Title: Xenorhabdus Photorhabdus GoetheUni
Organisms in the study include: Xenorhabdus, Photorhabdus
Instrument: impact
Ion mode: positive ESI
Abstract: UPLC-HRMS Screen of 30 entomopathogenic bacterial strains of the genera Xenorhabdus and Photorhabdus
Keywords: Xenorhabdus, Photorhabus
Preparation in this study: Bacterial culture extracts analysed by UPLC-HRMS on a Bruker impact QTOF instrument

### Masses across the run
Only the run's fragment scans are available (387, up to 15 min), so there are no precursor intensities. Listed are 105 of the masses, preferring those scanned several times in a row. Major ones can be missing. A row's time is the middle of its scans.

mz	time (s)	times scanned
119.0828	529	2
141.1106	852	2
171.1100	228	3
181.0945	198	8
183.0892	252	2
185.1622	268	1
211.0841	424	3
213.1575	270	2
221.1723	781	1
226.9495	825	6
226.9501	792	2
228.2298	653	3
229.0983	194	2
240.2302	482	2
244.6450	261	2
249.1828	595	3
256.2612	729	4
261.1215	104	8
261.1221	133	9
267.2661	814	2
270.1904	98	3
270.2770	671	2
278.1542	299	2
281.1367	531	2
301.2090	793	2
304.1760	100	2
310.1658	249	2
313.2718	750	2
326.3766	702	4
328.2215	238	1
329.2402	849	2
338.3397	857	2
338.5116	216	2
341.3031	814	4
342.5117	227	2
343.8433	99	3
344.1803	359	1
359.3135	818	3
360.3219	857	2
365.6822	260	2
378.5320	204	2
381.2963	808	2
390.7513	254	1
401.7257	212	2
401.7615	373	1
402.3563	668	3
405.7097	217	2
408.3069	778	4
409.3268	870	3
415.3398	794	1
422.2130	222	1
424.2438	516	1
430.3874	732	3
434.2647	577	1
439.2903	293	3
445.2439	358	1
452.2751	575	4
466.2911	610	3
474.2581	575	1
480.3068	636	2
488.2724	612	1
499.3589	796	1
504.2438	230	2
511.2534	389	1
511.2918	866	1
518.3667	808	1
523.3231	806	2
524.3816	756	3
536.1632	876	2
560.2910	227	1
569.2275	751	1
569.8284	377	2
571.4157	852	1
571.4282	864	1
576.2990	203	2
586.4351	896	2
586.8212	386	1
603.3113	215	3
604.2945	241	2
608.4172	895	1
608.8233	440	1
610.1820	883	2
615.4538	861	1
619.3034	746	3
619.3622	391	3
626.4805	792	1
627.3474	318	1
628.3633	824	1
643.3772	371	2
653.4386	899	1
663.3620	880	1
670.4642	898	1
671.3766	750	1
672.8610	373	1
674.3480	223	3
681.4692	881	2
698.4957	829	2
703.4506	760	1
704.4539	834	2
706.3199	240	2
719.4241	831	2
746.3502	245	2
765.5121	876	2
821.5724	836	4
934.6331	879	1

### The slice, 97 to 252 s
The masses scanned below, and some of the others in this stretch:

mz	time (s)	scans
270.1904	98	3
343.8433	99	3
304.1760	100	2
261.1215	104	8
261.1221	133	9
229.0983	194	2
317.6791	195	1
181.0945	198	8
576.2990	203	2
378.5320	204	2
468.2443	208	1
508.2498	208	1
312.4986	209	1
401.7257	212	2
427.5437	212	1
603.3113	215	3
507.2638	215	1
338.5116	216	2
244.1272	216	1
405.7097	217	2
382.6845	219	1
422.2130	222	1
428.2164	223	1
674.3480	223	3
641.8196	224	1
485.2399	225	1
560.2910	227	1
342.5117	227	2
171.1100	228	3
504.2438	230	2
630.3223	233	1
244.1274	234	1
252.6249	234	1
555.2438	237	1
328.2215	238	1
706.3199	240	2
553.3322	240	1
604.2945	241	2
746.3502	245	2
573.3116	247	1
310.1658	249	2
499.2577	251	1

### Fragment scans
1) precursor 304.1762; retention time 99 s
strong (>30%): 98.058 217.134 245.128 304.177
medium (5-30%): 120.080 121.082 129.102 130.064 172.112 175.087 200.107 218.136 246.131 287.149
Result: Likely N=C(N)NCCCC1NC(=O)C(Cc2ccccc2)NC1=O or a close isomer (C15H21N5O2, [M+H]+). Likely class: Carboxylic acids and derivatives.
Peak formulas, by exact mass:
  m/z 304.177 precursor
  m/z 287.149 C15H19N4O2+ loss of NH3
  m/z 245.128 C14H17N2O2+ loss of CH5N3
  m/z 217.134 C13H17N2O+ loss of C2H5N3O
  m/z 200.107 C13H14NO+
  m/z 172.112 C12H14N+
  m/z 130.064 C9H8N+
  m/z 129.102 C6H13N2O+
  m/z 120.080 C8H10N+
  m/z 98.058 C5H8NO+

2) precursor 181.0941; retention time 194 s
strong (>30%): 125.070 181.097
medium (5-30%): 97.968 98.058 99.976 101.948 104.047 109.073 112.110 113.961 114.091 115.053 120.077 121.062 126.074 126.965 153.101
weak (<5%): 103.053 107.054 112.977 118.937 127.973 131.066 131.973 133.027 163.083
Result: Ion formula probably C9H13N2O2+. A better scan would help confirm this.
Peak formulas, by exact mass:
  m/z 181.097 precursor
  m/z 153.101 C8H13N2O+ loss of CO
  m/z 125.070 C6H9N2O+ loss of C3H4O
  m/z 121.062 C8H9O+ loss of CH4N2O
  m/z 114.091 C6H12NO+ loss of C3HNO
  m/z 104.047 C7H6N+ loss of C2H7NO2
  m/z 103.053 C8H7+ loss of CH6N2O2
  m/z 98.058 C5H8NO+ loss of C4H5NO

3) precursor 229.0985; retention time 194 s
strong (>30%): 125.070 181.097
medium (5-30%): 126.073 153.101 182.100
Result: Tentatively cyclo(methionylpropyl), CSCCC1NC(=O)C2CCCN2C1=O or a related isomer (C10H16N2O2S, [M+H]+).
Peak formulas, by exact mass:
  m/z 181.097 C9H13N2O2+ loss of CH4S
  m/z 153.101 C8H13N2O+ loss of C2H4OS
  m/z 125.070 C6H9N2O+

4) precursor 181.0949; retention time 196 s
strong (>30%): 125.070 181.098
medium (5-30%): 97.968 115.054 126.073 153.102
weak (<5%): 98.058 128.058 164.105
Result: Ion formula probably C9H13N2O2+. A better scan would help confirm this.
Peak formulas, by exact mass:
  m/z 181.098 precursor
  m/z 153.102 C8H13N2O+ loss of CO
  m/z 125.070 C6H9N2O+ loss of C3H4O
  m/z 98.058 C5H8NO+ loss of C4H5NO

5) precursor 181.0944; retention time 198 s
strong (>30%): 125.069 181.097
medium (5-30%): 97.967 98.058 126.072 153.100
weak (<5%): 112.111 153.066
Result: Ion formula probably C9H13N2O2+. A better scan would help confirm this.
Peak formulas, by exact mass:
  m/z 181.097 precursor
  m/z 153.100 C8H13N2O+ loss of CO
  m/z 153.066 C7H9N2O2+ loss of C2H4
  m/z 125.069 C6H9N2O+ loss of C3H4O
  m/z 98.058 C5H8NO+ loss of C4H5NO

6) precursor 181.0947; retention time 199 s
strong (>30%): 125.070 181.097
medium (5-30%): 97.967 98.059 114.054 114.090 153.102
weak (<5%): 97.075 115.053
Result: Ion formula probably C9H13N2O2+. A better scan would help confirm this.
Peak formulas, by exact mass:
  m/z 181.097 precursor
  m/z 153.102 C8H13N2O+ loss of CO
  m/z 125.070 C6H9N2O+ loss of C3H4O
  m/z 114.090 C6H12NO+ loss of C3HNO
  m/z 114.054 C5H8NO2+ loss of C4H5N
  m/z 98.059 C5H8NO+ loss of C4H5NO
  m/z 97.075 C5H9N2+ loss of C4H4O2

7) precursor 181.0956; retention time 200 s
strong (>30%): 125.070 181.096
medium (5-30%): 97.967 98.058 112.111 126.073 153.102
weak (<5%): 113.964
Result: Ion formula probably C9H13N2O2+. A better scan would help confirm this.
Peak formulas, by exact mass:
  m/z 181.096 precursor
  m/z 153.102 C8H13N2O+ loss of CO
  m/z 125.070 C6H9N2O+ loss of C3H4O
  m/z 98.058 C5H8NO+ loss of C4H5NO

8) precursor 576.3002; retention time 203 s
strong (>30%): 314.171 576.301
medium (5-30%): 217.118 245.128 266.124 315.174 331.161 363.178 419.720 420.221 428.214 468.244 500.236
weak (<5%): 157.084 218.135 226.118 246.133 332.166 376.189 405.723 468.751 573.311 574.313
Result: C28H42N5O8+; most likely C28H41N5O8 as [M+H]+. No structure assigned. A better scan would help confirm this.
Peak formulas, by exact mass:
  m/z 576.301 precursor
  m/z 500.236 C26H34N3O7+ loss of C2H8N2O
  m/z 376.189 C17H30NO8+
  m/z 363.178 C20H27O6+
  m/z 157.084 C8H13O3+

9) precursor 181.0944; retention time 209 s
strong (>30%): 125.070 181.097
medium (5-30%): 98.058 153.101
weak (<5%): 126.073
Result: Ion formula probably C9H13N2O2+. A better scan would help confirm this.
Peak formulas, by exact mass:
  m/z 181.097 precursor
  m/z 153.101 C8H13N2O+ loss of CO
  m/z 125.070 C6H9N2O+ loss of C3H4O
  m/z 98.058 C5H8NO+ loss of C4H5NO

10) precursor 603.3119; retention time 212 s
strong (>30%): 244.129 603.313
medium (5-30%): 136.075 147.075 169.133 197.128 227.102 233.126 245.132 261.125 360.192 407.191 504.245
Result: Likely CC(C)C(N)C(=O)N1CCCC1C(=O)NC(Cc1ccc(O)cc1)C(=O)N1CCCC1C(=O)NC(CCC(N)=O)C(=O)O or a close isomer (C29H42N6O8, [M+H]+). Likely class: Polypeptides.
Peak formulas, by exact mass:
  m/z 603.313 precursor
  m/z 504.245 C24H34N5O7+ loss of C5H9NO
  m/z 261.125 C19H17O+
  m/z 233.126 C13H17N2O2+
  m/z 197.128 C10H17N2O2+
  m/z 169.133 C9H17N2O+
  m/z 147.075 C5H11N2O3+
  m/z 136.075 C8H10NO+

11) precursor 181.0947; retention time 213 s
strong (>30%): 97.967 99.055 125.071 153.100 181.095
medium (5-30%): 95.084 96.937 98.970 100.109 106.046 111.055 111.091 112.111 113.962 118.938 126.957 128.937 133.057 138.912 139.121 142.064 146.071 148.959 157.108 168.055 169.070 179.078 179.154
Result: Ion formula probably C9H13N2O2+. A better scan would help confirm this. Some main peaks are unassigned, so the spectrum may be mixed.

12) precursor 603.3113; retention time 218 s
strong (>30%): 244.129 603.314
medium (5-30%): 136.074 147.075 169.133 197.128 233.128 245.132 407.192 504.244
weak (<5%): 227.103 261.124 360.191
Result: Likely CC(C)C(N)C(=O)N1CCCC1C(=O)NC(Cc1ccc(O)cc1)C(=O)N1CCCC1C(=O)NC(CCC(N)=O)C(=O)O or a close isomer (C29H42N6O8, [M+H]+). Likely class: Polypeptides.
Peak formulas, by exact mass:
  m/z 603.314 precursor
  m/z 504.244 C24H34N5O7+ loss of C5H9NO
  m/z 169.133 C9H17N2O+
  m/z 147.075 C5H11N2O3+
  m/z 136.074 C8H10NO+

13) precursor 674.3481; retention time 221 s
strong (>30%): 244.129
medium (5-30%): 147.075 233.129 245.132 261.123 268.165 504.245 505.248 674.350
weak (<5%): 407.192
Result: Tentatively CC(N)C(=O)NC(C(=O)N1CCCC1C(=O)NC(Cc1ccc(O)cc1)C(=O)N1CCCC1C(=O)NC(CCC(N)=O)C(=O)O)C(C)C or a related isomer (C32H47N7O9, [M+H]+).
Peak formulas, by exact mass:
  m/z 674.350 precursor
  m/z 147.075 C5H11N2O3+

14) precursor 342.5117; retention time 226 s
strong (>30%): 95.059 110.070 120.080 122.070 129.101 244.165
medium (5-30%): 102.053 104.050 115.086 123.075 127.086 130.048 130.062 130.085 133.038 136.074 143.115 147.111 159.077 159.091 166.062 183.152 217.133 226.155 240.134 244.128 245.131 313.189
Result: Low-mass fragments fit 115.086 C5H11N2O+, 102.053 C4H8NO2+.

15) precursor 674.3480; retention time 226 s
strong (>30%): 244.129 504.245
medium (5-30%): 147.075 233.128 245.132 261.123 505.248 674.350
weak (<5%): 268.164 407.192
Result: Tentatively CC(N)C(=O)NC(C(=O)N1CCCC1C(=O)NC(Cc1ccc(O)cc1)C(=O)N1CCCC1C(=O)NC(CCC(N)=O)C(=O)O)C(C)C or a related isomer (C32H47N7O9, [M+H]+).
Peak formulas, by exact mass:
  m/z 674.350 precursor
  m/z 147.075 C5H11N2O3+

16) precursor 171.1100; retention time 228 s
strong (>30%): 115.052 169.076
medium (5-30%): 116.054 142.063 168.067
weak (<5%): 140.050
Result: Ion formula probably C8H15N2O2+. Some main peaks are unassigned, so the spectrum may be mixed.

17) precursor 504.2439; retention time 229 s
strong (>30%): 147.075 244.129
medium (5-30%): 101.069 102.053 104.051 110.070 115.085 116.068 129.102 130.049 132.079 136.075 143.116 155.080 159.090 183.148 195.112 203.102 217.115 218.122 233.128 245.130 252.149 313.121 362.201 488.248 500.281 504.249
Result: C24H34N5O7+; most likely C24H33N5O7 as [M+H]+. No structure assigned. Likely class: Polypeptides. A better scan would help confirm this.
Possible structures for C24H33N5O7 [M+H]+ (probability):
  NC(=O)CCC(NC(=O)C1CCCN1C(=O)C(Cc1ccc(O)cc1)NC(=O)C1CCCN1)C(=O)O (in silico), p=19%
  other, p=81%
Peak formulas, by exact mass:
  m/z 252.149 C16H18N3+
  m/z 218.122 C7H16N5O3+
  m/z 217.115 C9H17N2O4+
  m/z 203.102 C8H15N2O4+
  m/z 195.112 C10H15N2O2+
  m/z 183.148 C10H19N2O+
  m/z 159.090 C10H11N2+
  m/z 155.080 C7H11N2O2+
  m/z 147.075 C5H11N2O3+
  m/z 143.116 C7H15N2O+
  m/z 136.075 C8H10NO+
  m/z 132.079 C9H10N+
  m/z 130.049 C5H8NO3+
  m/z 129.102 C6H13N2O+
  m/z 115.085 C5H11N2O+
  m/z 110.070 C5H8N3+
  m/z 102.053 C4H8NO2+
  m/z 101.069 C4H9N2O+

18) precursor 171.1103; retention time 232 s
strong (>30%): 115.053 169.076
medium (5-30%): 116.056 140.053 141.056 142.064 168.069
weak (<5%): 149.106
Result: Ion formula probably C8H15N2O2+. Some main peaks are unassigned, so the spectrum may be mixed.

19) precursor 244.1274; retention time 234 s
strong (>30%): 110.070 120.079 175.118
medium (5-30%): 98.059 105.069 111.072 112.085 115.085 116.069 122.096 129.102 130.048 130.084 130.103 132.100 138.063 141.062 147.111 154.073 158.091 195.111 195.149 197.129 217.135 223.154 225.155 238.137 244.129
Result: Mass differences fit C5H7NO3 to 115.085, C5H8O4 to 112.085. Low-mass fragments fit 122.096 C8H12N+, 116.069 C5H10NO2+, 115.085 C5H11N2O+. Ranked ion formulas (unconfirmed): C10H18N3O4+, score 0.45.

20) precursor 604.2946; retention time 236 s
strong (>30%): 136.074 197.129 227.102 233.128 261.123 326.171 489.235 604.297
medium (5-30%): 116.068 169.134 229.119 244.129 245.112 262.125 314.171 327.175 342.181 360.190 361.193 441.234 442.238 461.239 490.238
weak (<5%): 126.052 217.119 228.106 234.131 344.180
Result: Likely beta-casochemotide-1, CC(C)C(NC(=O)C1CCCN1C(=O)C(N)Cc1ccc(O)cc1)C(=O)NC(CCC(=O)O)C(=O)N1CCCC1C(=O)O or a close isomer (C29H41N5O9, [M+H]+). Likely class: Polypeptides.
Peak formulas, by exact mass:
  m/z 604.297 precursor
  m/z 489.235 C24H33N4O7+
  m/z 245.112 C10H17N2O5+
  m/z 229.119 C15H17O2+
  m/z 169.134 C9H17N2O+
  m/z 136.074 C8H10NO+
  m/z 116.068 C5H10NO2+

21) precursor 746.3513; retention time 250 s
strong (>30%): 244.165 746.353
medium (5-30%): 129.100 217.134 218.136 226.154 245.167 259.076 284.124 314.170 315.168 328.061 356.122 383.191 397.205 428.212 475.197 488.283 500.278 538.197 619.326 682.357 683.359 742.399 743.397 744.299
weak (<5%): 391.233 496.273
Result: C35H52N7O9S+; most likely C35H51N7O9S as [M+H]+. No structure assigned. A better scan would help confirm this.
Possible structures for C35H51N7O9S [M+H]+ (probability):
  CS(=O)CCC(NC(=O)C1CCC(=O)N1)C(=O)N1CCCC1C(=O)NC(Cc1ccccc1)C(=O)N1CCCC1C(=O)NC(CCCCN)C(=O)O (in silico), p=13%
  other, p=87%

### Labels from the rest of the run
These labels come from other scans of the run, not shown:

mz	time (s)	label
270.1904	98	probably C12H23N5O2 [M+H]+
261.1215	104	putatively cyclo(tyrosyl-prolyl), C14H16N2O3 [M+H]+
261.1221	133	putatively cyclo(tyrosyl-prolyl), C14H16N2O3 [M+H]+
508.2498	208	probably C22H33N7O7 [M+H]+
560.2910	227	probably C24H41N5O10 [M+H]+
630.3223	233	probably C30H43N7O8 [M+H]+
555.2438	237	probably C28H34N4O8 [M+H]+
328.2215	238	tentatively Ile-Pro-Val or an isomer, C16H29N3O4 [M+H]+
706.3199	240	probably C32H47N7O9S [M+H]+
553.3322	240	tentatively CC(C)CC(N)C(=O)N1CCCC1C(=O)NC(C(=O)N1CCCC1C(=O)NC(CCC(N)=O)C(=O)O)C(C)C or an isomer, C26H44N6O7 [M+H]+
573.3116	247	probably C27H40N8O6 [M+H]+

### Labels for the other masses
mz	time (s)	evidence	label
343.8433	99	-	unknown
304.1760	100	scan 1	likely N=C(N)NCCCC1NC(=O)C(Cc2ccccc2)NC1=O or an isomer, C15H21N5O2 [M+H]+
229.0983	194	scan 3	tentatively cyclo(methionylpropyl) or an isomer, C10H16N2O2S [M+H]+
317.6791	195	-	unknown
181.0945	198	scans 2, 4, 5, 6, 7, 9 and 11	tentatively C9H13N2O2+
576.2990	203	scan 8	probably C28H41N5O8 [M+H]+
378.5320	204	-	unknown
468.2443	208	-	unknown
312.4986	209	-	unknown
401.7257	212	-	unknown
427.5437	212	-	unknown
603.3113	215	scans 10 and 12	likely CC(C)C(N)C(=O)N1CCCC1C(=O)NC(Cc1ccc(O)cc1)C(=O)N1CCCC1C(=O)NC(CCC(N)=O)C(=O)O or an isomer, C29H42N6O8 [M+H]+
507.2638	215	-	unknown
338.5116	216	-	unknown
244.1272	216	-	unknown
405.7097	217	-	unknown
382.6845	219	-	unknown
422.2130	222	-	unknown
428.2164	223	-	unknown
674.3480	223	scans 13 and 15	tentatively CC(N)C(=O)NC(C(=O)N1CCCC1C(=O)NC(Cc1ccc(O)cc1)C(=O)N1CCCC1C(=O)NC(CCC(N)=O)C(=O)O)C(C)C or an isomer, C32H47N7O9 [M+H]+
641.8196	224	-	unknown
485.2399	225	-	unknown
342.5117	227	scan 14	unknown
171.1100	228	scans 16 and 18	tentatively C8H15N2O2+ (the spectrum may be mixed)
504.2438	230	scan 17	probably C24H33N5O7 [M+H]+
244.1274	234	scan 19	unknown
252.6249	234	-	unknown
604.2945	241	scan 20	likely beta-casochemotide-1 or an isomer, C29H41N5O9 [M+H]+
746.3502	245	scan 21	probably C35H51N7O9S [M+H]+
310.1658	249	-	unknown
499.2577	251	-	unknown